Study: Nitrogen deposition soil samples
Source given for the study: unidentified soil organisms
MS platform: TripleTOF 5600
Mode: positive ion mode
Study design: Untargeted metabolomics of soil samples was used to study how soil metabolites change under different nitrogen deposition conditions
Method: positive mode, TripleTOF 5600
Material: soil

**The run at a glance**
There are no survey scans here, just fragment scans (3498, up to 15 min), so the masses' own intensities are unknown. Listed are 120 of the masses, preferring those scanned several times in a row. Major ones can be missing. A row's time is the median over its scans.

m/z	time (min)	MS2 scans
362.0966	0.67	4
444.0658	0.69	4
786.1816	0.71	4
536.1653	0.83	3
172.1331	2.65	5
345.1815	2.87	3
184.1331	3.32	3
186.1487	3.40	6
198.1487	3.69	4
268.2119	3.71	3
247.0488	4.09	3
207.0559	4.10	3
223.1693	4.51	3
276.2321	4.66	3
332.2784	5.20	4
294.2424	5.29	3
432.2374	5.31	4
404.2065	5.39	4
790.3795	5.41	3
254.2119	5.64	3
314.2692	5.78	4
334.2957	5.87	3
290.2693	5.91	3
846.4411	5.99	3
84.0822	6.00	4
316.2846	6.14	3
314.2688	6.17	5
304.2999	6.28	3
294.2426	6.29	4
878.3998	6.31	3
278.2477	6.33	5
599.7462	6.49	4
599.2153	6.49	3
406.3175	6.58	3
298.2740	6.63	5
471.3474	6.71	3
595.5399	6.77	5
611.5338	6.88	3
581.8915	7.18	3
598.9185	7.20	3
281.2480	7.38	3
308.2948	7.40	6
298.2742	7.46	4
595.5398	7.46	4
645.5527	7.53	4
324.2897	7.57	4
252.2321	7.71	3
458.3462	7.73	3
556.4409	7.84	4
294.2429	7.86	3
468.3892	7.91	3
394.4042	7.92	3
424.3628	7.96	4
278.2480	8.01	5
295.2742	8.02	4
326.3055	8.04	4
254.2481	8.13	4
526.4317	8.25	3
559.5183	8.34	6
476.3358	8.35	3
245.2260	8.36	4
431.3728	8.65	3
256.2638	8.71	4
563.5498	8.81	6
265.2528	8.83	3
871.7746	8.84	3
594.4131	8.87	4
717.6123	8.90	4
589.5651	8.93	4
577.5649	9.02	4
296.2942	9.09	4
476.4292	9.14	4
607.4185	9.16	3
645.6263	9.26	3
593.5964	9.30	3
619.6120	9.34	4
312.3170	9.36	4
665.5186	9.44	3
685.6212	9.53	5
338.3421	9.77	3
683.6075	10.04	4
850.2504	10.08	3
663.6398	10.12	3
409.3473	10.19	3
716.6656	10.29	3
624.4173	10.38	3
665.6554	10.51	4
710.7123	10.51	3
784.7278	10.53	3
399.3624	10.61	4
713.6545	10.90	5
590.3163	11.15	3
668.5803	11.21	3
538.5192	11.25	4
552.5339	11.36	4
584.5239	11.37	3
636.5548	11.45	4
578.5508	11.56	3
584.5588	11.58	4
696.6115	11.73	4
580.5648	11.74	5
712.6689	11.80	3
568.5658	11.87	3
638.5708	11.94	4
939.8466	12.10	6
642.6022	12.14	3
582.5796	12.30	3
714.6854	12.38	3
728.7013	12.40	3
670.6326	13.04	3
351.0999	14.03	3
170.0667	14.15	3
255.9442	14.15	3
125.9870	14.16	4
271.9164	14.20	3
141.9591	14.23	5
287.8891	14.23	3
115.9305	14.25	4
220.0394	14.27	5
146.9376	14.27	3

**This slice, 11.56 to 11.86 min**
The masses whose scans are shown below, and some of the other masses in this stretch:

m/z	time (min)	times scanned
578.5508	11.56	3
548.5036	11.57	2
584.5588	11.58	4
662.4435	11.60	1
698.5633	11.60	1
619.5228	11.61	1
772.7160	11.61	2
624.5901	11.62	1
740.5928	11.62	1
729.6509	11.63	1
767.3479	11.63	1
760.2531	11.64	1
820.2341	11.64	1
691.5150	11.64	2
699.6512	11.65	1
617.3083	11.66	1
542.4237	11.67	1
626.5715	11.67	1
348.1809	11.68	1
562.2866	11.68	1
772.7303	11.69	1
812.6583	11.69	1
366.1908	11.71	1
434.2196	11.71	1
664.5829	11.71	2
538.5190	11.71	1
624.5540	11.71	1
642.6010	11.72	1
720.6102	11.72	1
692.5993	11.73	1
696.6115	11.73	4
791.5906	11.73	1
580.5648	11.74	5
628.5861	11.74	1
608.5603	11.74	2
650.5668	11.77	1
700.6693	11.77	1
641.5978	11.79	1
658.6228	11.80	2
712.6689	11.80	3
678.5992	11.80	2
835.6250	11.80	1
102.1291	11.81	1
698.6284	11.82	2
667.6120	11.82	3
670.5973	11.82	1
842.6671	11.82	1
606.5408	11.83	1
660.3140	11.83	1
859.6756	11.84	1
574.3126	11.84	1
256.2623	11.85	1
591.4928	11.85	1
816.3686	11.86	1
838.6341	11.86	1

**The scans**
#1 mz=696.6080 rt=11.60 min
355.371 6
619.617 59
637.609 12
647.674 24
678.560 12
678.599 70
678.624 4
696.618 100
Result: Reads as inorganic or metal-containing ion.

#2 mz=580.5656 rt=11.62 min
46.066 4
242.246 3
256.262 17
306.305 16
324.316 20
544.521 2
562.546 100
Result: Composition C37H74NO3+; not identified further. Much of the strong signal is not assigned to this ion.

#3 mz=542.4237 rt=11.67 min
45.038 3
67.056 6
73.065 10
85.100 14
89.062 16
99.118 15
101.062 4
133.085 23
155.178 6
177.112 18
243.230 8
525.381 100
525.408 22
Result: Fragments with one fitting formula: 99.118 C7H15+, 85.100 C6H13+, 67.056 C5H7+. Formula: undetermined. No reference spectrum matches.

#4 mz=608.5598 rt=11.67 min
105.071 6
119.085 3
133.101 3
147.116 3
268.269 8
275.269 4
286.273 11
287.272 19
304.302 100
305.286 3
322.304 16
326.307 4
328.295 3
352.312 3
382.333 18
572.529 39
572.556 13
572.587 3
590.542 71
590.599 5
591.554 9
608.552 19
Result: Likely the lipid Cer 38:2;O3 (C38H73NO4, [M+H]+).

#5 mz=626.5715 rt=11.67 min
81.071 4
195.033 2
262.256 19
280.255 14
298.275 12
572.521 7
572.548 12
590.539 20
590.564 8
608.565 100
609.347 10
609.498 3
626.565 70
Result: Mass differences fit H2O to 608.565. Likely the lipid Cer 38:1;O4 (C38H75NO5, [M+H]+).

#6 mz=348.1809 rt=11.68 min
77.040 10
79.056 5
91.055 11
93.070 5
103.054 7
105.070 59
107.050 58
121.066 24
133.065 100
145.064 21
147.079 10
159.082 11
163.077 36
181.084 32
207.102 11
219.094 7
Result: Likely formula C19H22O5 ([M+NH4]+, ion C19H26NO5+).
Structure candidates for C19H22O5 [M+NH4]+, most likely first:
OCC(O)COc1ccc(Cc2ccc(OCC3CO3)cc2)cc1 0.14
OCC(O)COc1ccccc1Cc1ccccc1OCC1CO1 0.06
OCC(O)COc1ccccc1Cc1ccc(OCC2CO2)cc1 0.05
something else 0.75

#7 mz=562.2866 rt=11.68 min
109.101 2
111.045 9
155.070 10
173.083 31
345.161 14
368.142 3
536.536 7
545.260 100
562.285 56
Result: Mass differences fit NH3 to 545.260. Ion formula probably C26H44NO12+.

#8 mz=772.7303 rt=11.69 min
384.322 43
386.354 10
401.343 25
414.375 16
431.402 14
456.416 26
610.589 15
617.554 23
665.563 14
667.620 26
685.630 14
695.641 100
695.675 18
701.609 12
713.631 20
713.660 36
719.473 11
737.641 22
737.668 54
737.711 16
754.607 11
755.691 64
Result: Mass differences fit C3H9N to 713.660. Formula: undetermined. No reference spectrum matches.

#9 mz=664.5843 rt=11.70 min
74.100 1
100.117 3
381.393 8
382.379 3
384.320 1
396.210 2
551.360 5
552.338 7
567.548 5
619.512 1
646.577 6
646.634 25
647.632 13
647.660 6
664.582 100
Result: Mass differences fit H2O to 646.577. Composition C39H79NNaO5+; not identified further. Another ion of the same compound would help confirm this.

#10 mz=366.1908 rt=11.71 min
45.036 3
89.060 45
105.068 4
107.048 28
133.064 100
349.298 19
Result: Ion formula probably C19H28NO6+.
Structure candidates for C19H24O6 [M+NH4]+, most likely first:
OC(COCOCC(O)COc1ccccc1)COc1ccccc1 0.22
Bisphenol F Bis(2,3-dihydroxypropyl) Ether, OCC(O)COc1ccc(Cc2ccc(OCC(O)CO)cc2)cc1 0.08
something else 0.70

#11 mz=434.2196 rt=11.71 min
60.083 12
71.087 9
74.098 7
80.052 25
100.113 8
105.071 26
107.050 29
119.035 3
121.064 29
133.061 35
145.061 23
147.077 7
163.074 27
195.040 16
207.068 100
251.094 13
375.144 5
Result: Ion formula probably C23H32NO7+.

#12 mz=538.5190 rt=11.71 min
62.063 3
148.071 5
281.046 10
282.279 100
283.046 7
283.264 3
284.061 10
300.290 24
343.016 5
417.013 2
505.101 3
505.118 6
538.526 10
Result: Likely formula C34H67NO3 ([M+H]+, ion C34H68NO3+).
Structure candidates for C34H67NO3 [M+H]+, most likely first:
2-(hexadecanoylamino)ethyl hexadecanoate, CCCCCCCCCCCCCCCC(=O)NCCOC(=O)CCCCCCCCCCCCCCC 0.50
CCCCCCCCCCCCCCCC(=O)NCCCCCCCCCCCCCCCCCC(=O)O (in silico) 0.03
something else 0.47

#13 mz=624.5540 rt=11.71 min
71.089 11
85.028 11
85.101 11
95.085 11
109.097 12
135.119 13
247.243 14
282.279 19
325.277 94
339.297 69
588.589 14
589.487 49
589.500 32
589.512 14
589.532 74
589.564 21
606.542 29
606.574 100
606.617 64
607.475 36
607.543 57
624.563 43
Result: Mass differences fit H2O to 606.542. Ion formula probably C38H74NO5+.

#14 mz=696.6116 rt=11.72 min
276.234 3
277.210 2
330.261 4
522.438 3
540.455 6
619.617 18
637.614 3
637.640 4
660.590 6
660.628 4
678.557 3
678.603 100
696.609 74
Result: Reads as inorganic or metal-containing ion.

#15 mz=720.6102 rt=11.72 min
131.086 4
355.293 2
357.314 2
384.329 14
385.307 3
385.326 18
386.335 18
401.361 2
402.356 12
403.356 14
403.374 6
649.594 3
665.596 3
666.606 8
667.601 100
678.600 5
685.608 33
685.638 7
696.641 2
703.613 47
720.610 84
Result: Ion formula probably C42H83NNaO6+. Another ion of the same compound would help confirm this.

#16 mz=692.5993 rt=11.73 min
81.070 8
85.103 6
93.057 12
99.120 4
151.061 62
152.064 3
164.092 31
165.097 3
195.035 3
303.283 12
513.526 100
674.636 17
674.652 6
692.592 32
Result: Fragments with one fitting formula: 85.103 C6H13+, 81.070 C6H9+. Formula: undetermined. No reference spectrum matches.

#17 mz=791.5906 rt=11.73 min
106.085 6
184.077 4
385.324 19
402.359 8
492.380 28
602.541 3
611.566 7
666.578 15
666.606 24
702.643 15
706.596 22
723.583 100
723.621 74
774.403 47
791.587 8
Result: Ion formula probably C42H84N2O9P+.

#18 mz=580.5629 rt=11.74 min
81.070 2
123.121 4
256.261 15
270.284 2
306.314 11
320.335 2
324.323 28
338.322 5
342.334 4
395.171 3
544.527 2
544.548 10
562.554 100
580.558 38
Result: Mass differences fit H2O to 562.554. Tentatively the lipid Cer 37:1;O2 (C37H73NO3, [M+H]+).

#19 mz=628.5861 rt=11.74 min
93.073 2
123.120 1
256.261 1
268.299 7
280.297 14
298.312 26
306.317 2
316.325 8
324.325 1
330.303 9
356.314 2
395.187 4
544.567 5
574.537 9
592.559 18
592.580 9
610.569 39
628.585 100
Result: Composition C38H78NO5+; not identified further. A better scan would help confirm this.

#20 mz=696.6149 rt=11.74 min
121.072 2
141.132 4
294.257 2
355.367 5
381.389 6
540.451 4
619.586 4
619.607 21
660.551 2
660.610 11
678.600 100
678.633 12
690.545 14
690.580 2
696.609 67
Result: Mass differences fit H2O to 678.600. Likely formula C42H81NO6 ([M+H]+, ion C42H82NO6+).

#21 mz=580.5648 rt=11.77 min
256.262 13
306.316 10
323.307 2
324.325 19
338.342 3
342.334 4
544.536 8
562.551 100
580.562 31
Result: Mass differences fit H2O to 562.551. Tentatively the lipid Cer 37:1;O2 (C37H73NO3, [M+H]+).

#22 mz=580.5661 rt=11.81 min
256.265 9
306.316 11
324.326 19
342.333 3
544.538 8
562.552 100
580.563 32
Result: Mass differences fit H2O to 562.552. Tentatively the lipid Cer 37:1;O2 (C37H73NO3, [M+H]+).

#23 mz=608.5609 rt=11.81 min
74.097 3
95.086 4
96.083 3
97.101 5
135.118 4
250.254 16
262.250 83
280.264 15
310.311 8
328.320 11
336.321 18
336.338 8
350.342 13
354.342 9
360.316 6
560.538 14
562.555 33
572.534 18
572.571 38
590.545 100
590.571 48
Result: Mass differences fit CH2O2 to 562.555. Composition C38H74NO4+; not identified further. A better scan would help confirm this.

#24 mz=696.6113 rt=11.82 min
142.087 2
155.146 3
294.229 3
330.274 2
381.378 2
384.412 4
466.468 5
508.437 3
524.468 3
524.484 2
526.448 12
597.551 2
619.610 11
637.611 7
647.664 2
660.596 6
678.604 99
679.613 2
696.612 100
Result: Reads as inorganic or metal-containing ion.

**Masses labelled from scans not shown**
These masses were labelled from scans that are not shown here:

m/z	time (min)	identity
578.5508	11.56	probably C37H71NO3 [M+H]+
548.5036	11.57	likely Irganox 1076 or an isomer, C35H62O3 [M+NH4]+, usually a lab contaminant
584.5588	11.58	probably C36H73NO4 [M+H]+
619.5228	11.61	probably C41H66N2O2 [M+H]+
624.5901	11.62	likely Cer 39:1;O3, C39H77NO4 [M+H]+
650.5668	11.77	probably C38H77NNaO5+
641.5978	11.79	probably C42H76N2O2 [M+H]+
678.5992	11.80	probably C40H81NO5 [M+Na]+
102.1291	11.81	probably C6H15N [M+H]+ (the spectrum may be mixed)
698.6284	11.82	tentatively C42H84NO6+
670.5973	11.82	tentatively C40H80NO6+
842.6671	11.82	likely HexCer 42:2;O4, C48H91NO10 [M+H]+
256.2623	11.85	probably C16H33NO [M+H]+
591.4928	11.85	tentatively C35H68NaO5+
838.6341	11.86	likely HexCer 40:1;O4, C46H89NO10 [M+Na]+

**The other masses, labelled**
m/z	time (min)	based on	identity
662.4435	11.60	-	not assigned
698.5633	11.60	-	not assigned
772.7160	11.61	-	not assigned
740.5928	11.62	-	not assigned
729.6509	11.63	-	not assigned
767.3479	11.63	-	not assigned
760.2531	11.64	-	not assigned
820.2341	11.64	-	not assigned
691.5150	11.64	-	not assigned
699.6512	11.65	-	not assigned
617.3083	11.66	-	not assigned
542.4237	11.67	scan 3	not assigned
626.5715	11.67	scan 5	likely Cer 38:1;O4, C38H75NO5 [M+H]+
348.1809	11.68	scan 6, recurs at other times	probably C19H22O5 [M+NH4]+ (perhaps background, or a peak's tail)
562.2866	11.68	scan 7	tentatively C26H44NO12+
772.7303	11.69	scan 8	not assigned
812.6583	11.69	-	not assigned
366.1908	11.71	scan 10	tentatively C19H28NO6+
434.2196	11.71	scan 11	tentatively C23H32NO7+
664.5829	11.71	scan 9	probably C39H79NNaO5+
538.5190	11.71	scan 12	probably C34H67NO3 [M+H]+
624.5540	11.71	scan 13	tentatively C38H74NO5+
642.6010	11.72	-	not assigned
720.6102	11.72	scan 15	tentatively C42H83NNaO6+
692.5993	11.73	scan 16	not assigned
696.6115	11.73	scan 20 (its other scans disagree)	probably C42H81NO6 [M+H]+
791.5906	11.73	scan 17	tentatively C42H84N2O9P+
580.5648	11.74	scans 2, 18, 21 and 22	tentatively Cer 37:1;O2, C37H73NO3 [M+H]+
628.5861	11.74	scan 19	probably C38H78NO5+
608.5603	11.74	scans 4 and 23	likely Cer 38:2;O3, C38H73NO4 [M+H]+
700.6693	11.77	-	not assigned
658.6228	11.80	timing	probably [M+NH4]+ of the molecule that gives 641.5978 (C42H76N2O2)
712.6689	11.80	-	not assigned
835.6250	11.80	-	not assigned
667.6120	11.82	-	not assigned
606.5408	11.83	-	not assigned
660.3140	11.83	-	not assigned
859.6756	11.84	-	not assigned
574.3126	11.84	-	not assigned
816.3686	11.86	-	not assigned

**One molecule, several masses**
- At 11.79 min, 2 masses probably come from one molecule, C42H76N2O2: 641.5978 [M+H]+ and 658.6228 [M+NH4]+.